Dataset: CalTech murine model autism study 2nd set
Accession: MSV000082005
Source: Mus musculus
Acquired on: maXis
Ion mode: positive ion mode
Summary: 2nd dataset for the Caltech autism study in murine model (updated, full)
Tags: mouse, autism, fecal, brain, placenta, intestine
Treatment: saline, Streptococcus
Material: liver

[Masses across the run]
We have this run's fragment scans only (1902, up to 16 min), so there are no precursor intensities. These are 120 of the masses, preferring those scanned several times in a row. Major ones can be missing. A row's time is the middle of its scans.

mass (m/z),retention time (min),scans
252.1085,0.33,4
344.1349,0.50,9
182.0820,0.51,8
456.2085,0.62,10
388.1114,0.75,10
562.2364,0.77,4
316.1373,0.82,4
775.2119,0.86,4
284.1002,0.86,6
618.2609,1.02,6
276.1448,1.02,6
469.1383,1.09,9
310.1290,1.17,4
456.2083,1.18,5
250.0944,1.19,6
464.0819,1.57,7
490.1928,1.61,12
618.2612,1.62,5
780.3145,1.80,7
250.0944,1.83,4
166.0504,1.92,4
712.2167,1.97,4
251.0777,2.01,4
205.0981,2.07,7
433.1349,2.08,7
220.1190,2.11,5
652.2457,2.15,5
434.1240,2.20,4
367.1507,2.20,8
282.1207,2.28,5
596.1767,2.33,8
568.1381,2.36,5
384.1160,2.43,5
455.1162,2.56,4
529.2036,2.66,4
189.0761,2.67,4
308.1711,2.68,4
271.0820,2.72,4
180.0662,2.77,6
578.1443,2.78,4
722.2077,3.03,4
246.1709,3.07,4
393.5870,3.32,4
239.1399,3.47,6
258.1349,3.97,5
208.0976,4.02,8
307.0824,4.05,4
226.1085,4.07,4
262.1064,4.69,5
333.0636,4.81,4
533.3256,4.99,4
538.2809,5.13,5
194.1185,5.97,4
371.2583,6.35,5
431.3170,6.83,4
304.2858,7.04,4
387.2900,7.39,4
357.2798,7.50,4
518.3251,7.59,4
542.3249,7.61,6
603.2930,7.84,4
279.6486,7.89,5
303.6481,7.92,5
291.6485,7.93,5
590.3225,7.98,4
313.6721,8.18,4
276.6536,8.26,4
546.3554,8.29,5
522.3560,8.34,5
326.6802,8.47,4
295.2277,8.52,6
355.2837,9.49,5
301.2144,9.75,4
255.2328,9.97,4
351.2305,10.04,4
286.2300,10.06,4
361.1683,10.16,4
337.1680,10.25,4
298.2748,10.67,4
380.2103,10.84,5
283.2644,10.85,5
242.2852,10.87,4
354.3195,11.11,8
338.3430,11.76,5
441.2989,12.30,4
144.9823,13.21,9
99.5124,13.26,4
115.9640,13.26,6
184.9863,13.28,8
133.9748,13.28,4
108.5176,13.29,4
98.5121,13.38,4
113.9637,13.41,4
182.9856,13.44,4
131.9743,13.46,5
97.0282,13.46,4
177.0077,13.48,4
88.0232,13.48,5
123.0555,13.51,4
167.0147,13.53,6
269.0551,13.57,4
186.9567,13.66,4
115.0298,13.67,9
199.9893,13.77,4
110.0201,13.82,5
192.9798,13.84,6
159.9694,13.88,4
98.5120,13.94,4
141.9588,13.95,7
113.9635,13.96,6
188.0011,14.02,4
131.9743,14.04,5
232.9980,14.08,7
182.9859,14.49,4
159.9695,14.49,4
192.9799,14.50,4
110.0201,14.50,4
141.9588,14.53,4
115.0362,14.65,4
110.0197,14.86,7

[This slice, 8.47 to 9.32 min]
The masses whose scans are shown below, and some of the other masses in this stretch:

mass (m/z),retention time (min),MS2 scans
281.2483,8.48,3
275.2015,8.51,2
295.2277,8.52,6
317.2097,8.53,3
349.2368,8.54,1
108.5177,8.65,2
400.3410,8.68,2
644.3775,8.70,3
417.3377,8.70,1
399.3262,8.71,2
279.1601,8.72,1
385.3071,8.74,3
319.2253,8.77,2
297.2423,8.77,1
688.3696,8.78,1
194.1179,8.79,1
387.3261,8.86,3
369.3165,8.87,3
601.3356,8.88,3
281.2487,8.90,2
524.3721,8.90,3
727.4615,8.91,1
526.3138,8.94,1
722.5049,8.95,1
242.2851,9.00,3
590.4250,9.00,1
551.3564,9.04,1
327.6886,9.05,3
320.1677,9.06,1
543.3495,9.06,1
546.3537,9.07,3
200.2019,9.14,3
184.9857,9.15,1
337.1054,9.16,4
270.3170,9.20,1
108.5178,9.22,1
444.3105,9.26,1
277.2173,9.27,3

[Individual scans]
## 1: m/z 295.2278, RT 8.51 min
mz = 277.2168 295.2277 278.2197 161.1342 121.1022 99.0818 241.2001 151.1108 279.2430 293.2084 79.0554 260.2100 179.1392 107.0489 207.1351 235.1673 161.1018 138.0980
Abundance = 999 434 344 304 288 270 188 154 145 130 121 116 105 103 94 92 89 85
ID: Ion formula C18H31O3+; adduct and structure open.

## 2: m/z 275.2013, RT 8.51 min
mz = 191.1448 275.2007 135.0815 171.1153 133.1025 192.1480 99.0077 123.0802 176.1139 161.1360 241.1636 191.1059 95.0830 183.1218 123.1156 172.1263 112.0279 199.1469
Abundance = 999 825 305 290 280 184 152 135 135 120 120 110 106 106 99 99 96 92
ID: Ion formula C18H27O2+; adduct and structure open. This scan alone may not settle the call.

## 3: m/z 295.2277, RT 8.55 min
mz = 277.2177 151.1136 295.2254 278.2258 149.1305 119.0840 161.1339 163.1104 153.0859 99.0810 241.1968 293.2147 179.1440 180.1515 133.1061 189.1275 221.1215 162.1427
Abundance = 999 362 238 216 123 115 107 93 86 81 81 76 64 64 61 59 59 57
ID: Ion formula C18H31O3+; adduct and structure open.
Peak formulas, by exact mass:
  295.2254 C18H31O3+ (precursor)
  278.2258 C18H30O2+•
  277.2177 C18H29O2+ (H2O lost)
  241.1968 C18H25+ (3 H2O lost)
  179.1440 C12H19O+ (C6H12O2 lost)
  99.0810 C6H11O+ (C12H20O2 lost)

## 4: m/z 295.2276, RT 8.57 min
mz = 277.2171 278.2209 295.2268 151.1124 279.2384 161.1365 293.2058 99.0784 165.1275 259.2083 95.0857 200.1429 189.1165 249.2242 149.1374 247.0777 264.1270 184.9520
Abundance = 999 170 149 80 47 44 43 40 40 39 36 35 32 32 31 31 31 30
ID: Likely formula C18H30O3 ([M+H]+, ion C18H31O3+).
Peak formulas, by exact mass:
  295.2268 C18H31O3+ (precursor)
  277.2171 C18H29O2+ (H2O lost)
  165.1275 C11H17O+ (C7H14O2 lost)
  151.1124 C10H15O+ (C8H16O2 lost)

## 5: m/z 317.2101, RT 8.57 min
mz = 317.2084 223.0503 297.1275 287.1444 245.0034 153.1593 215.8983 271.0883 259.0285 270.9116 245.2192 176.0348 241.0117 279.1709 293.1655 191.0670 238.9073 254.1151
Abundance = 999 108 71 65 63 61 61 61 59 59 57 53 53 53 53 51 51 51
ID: Appears at about the same time as scan 4, and together they fit one molecule, C18H30O3, as [M+H]+ there and [M+Na]+ here. So this ion is probably C18H30NaO3+.

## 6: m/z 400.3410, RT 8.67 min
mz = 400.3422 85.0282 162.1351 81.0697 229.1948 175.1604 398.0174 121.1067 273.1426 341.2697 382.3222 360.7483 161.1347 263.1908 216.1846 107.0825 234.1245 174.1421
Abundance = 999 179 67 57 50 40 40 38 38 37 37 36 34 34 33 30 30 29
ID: Best ion formula, uncertain: C23H46NO4+. This scan alone may not settle the call.

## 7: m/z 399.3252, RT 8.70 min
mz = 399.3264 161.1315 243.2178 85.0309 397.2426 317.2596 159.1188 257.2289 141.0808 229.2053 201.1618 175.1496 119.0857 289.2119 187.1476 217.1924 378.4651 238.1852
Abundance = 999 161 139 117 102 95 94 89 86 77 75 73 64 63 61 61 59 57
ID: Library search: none. Formula: undetermined. Low-mass fragments fit 119.0857 C9H11+.

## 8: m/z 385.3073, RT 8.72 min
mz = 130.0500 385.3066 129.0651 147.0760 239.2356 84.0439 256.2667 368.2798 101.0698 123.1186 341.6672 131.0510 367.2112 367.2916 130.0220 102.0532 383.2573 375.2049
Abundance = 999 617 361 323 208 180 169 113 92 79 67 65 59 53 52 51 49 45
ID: [M+H]+ of C21H40N2O4; a weak lead is Gln-C16:0, CCCCCCCCCCCCCCCC(=O)NC(CCC(N)=O)C(=O)O or something close to it. Likely class: Carboxylic acids and derivatives. This scan alone may not settle the call.
Peak formulas, by exact mass:
  385.3066 C21H41N2O4+ (precursor)
  368.2798 C21H38NO4+ (NH3 lost)
  147.0760 C5H11N2O3+
  130.0500 C5H8NO3+
  84.0439 C4H6NO+
Structure candidates for C21H40N2O4 [M+H]+, most likely first:
  Gln-C16:0, CCCCCCCCCCCCCCCC(=O)NC(CCC(N)=O)C(=O)O (39%)
  CCCCC(C(=O)NC(CCC(N)=O)C(=O)O)C(C)(CCCC)CCCC (3%)
  other (58%)

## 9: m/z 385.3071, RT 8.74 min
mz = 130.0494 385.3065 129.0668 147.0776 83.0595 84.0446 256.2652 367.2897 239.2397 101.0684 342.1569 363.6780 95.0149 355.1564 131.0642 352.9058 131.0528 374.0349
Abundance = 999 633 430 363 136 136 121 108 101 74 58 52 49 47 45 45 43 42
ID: [M+H]+ of C21H40N2O4; a weak lead is Gln-C16:0, CCCCCCCCCCCCCCCC(=O)NC(CCC(N)=O)C(=O)O or something close to it. This scan alone may not settle the call.
Peak formulas, by exact mass:
  385.3065 C21H41N2O4+ (precursor)
  256.2652 C16H34NO+ (C5H7NO3 lost)
  147.0776 C5H11N2O3+
  130.0494 C5H8NO3+
  129.0668 C5H9N2O2+
  84.0446 C4H6NO+
Structure candidates for C21H40N2O4 [M+H]+, most likely first:
  Gln-C16:0, CCCCCCCCCCCCCCCC(=O)NC(CCC(N)=O)C(=O)O (39%)
  CCCCC(C(=O)NC(CCC(N)=O)C(=O)O)C(C)(CCCC)CCCC (3%)
  other (58%)

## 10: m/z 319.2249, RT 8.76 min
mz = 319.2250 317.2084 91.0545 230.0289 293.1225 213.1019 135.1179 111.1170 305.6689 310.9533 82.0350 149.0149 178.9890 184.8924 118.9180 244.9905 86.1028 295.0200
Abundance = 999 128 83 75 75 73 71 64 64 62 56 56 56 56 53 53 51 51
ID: Ion formula C18H32NaO3+; adduct and structure open. This ion alone may not settle the call.

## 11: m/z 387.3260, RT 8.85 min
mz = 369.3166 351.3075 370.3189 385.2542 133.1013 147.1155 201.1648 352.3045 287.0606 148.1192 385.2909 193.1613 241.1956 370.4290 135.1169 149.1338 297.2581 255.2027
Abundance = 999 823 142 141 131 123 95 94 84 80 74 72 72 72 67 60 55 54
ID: Likely formula C26H42O2 ([M+H]+, ion C26H43O2+).

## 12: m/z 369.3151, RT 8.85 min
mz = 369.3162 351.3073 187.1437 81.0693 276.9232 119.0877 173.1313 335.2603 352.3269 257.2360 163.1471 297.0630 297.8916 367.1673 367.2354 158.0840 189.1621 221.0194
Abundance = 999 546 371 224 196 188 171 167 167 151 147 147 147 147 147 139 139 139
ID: Best ion formula, uncertain: C26H41O+. This ion alone may not settle the call. Some main peaks are unassigned, so the spectrum may be mixed.

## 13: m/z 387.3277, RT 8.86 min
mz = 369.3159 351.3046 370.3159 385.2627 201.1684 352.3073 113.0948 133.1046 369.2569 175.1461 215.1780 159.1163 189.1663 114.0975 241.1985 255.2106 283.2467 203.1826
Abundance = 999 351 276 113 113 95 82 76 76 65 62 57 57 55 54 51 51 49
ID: Likely formula C26H42O2 ([M+H]+, ion C26H43O2+).
Peak formulas, by exact mass:
  369.3159 C26H41O+ (H2O lost)
  351.3046 C26H39+ (2 H2O lost)
  255.2106 C19H27+ (C7H16O2 lost)
  159.1163 C12H15+
Structure candidates for C26H42O2 [M+H]+, most likely first:
  CC(=O)CCCC(C)C1CCC2C3CC=C4CC(O)CCC4(C)C3CCC12C (21%)
  CCC(=O)CCC(C)C1CCC2C3CC=C4CC(O)CCC4(C)C3CCC12C (16%)
  CC(CCC1(O)CC1)C1CCC2C3CC=C4CC(O)CCC4(C)C3CCC12C (10%)
  CC(C)CCCC(C)C1CCC2C(=CC=C3CC(O)CCC3=O)CCCC21C (6%)
  other (47%)

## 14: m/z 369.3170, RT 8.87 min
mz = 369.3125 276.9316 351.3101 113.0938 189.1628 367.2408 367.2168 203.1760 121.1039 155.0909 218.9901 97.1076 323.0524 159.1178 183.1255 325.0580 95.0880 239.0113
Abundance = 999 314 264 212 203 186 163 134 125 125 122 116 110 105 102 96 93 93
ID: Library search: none. Formula: undetermined. Low-mass fragments fit 159.1178 C12H15+.

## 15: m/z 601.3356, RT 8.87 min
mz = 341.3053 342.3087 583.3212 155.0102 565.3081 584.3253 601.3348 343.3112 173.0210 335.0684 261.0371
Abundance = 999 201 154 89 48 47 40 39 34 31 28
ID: Best ion formula, uncertain: C27H54O12P+. This ion alone may not settle the call.
Peak formulas, by exact mass:
  601.3348 C27H54O12P+ (precursor)
  341.3053 C21H41O3+
  155.0102 C3H8O5P+

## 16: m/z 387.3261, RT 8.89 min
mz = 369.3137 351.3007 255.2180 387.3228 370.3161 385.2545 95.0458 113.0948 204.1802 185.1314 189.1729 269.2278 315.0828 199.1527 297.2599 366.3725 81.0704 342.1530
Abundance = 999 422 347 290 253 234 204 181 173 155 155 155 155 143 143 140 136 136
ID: Best ion formula, uncertain: C26H43O2+. This scan alone may not settle the call. Some main peaks are unassigned, so the spectrum may be mixed.

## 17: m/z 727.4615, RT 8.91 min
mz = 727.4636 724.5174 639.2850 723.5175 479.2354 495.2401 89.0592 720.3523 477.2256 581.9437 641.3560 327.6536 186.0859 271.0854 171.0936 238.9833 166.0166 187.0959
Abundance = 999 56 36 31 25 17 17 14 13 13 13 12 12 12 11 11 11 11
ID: Best ion formula, uncertain: C37H68NaO12+. This ion alone may not settle the call.

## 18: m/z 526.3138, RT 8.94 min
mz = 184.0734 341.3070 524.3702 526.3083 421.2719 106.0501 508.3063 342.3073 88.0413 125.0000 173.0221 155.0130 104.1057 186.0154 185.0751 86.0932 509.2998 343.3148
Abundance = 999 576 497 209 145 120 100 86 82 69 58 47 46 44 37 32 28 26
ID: Probably LPS 18:0, C24H48NO9P, as [M+H]+.
Peak formulas, by exact mass:
  508.3063 C24H47NO8P+ (H2O lost)
  421.2719 C21H42O6P+ (C3H7NO3 lost)
  341.3070 C21H41O3+ (C3H8NO6P lost)
  184.0734 C5H15NO4P+
  173.0221 C3H10O6P+
  125.0000 C2H6O4P+
  106.0501 C3H8NO3+

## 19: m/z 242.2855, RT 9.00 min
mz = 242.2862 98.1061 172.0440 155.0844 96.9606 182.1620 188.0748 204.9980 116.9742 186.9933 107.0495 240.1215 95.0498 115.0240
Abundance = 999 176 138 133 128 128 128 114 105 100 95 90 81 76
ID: Best ion formula, uncertain: C16H36N+. This scan alone may not settle the call. Some main peaks are unassigned, so the spectrum may be mixed.

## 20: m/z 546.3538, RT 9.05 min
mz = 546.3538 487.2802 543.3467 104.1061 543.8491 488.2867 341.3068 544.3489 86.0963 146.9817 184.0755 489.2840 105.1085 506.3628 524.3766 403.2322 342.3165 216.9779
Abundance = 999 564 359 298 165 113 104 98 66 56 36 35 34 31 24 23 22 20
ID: Probably LPC 18:0, C26H54NO7P, as [M+Na]+.

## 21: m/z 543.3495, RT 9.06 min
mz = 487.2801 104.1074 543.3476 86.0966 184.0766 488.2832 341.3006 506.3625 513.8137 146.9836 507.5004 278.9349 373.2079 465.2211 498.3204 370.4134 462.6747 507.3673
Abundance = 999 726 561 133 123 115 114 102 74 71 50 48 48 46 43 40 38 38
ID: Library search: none. Formula: undetermined. Low-mass fragments fit 104.1074 C5H14NO+, 86.0966 C5H12N+. Often a marker: 104.1074 (choline); isomers are possible.

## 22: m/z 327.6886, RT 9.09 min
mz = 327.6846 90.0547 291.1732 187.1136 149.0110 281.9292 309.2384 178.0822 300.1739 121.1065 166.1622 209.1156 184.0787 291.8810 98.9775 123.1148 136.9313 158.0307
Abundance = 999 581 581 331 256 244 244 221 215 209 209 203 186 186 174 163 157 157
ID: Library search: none. Formula: undetermined. Low-mass fragments fit 90.0547 C3H8NO2+.

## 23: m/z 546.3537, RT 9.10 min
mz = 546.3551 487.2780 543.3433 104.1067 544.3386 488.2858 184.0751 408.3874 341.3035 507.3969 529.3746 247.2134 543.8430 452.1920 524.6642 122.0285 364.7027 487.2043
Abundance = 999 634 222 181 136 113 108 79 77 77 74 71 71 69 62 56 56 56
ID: Tentatively the lipid LPC 18:0 (C26H54NO7P, [M+Na]+).
Peak formulas, by exact mass:
  546.3551 C26H54NNaO7P+ (precursor)
  487.2780 C23H45NaO7P+ (C3H9N lost)
  184.0751 C12H10NO+
  104.1067 C5H14NO+

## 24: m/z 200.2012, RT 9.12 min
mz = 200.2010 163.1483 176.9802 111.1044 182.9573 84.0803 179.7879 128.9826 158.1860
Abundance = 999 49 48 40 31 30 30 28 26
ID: Best ion formula, uncertain: C12H26NO+.

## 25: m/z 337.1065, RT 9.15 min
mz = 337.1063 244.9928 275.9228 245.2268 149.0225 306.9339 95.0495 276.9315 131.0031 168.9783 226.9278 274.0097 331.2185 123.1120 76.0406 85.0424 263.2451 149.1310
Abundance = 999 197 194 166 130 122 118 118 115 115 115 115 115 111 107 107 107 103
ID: Best ion formula, uncertain: C18H18NaO5+. The call may need more than this one scan. Some main peaks are unassigned, so the spectrum may be mixed.

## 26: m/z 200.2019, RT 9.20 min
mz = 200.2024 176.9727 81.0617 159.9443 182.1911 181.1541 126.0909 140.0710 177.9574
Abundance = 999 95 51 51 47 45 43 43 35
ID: Best ion formula, uncertain: C12H26NO+. This scan alone may not settle the call.

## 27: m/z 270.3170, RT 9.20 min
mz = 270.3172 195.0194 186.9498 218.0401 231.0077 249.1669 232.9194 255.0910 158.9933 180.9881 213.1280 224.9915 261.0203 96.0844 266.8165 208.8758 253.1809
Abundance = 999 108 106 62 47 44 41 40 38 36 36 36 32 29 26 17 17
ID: Best ion formula, uncertain: C18H40N+. This scan alone may not settle the call.

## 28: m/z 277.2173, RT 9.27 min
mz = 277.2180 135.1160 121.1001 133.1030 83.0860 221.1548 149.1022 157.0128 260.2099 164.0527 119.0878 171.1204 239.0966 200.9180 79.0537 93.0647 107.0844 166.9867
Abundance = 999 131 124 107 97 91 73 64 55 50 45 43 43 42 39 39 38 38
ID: Best ion formula, uncertain: C18H29O2+.

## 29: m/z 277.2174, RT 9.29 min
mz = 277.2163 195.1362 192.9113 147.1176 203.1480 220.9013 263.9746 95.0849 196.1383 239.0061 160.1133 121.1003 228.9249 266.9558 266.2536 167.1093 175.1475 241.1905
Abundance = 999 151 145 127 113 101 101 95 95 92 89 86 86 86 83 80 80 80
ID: Best ion formula, uncertain: C18H29O2+.

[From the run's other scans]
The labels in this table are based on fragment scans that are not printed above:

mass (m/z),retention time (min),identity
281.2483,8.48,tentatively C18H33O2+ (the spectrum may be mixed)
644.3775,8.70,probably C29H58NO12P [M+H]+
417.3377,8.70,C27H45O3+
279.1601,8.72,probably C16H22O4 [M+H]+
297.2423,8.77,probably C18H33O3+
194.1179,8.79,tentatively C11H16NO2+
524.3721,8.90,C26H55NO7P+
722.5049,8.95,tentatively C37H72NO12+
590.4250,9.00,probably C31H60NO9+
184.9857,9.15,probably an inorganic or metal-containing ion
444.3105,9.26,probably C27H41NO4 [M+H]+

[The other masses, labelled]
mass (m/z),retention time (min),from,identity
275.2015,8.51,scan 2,probably C18H27O2+
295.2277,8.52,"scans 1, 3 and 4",probably C18H30O3 [M+H]+
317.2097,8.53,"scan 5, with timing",probably [M+Na]+ of the molecule that gives 295.2277 (C18H30O3)
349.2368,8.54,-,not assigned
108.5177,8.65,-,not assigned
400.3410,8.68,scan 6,tentatively C23H46NO4+
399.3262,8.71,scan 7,not assigned
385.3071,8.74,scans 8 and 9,"tentatively Gln-C16:0 or an isomer, C21H40N2O4 [M+H]+"
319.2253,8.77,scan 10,probably C18H32NaO3+
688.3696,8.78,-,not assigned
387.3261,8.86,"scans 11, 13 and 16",probably C26H42O2 [M+H]+
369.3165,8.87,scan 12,tentatively C26H41O+ (the spectrum may be mixed)
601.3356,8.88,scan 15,tentatively C27H54O12P+
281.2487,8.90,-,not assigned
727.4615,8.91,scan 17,tentatively C37H68NaO12+
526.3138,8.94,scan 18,"likely LPS 18:0, C24H48NO9P [M+H]+"
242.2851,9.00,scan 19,tentatively C16H36N+ (the spectrum may be mixed)
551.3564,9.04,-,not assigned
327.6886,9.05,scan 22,not assigned
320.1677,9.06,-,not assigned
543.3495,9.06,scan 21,not assigned
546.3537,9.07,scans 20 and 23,"likely LPC 18:0, C26H54NO7P [M+Na]+"
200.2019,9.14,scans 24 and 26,tentatively C12H26NO+
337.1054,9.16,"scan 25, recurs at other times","tentatively C18H18NaO5+ (the spectrum may be mixed) (perhaps background, or a peak's tail)"
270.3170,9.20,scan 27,tentatively C18H40N+
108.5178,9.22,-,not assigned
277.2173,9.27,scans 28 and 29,tentatively C18H29O2+

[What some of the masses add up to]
- At 8.52 min, 2 masses probably come from one molecule, C18H30O3: 295.2277 [M+H]+ and 317.2097 [M+Na]+.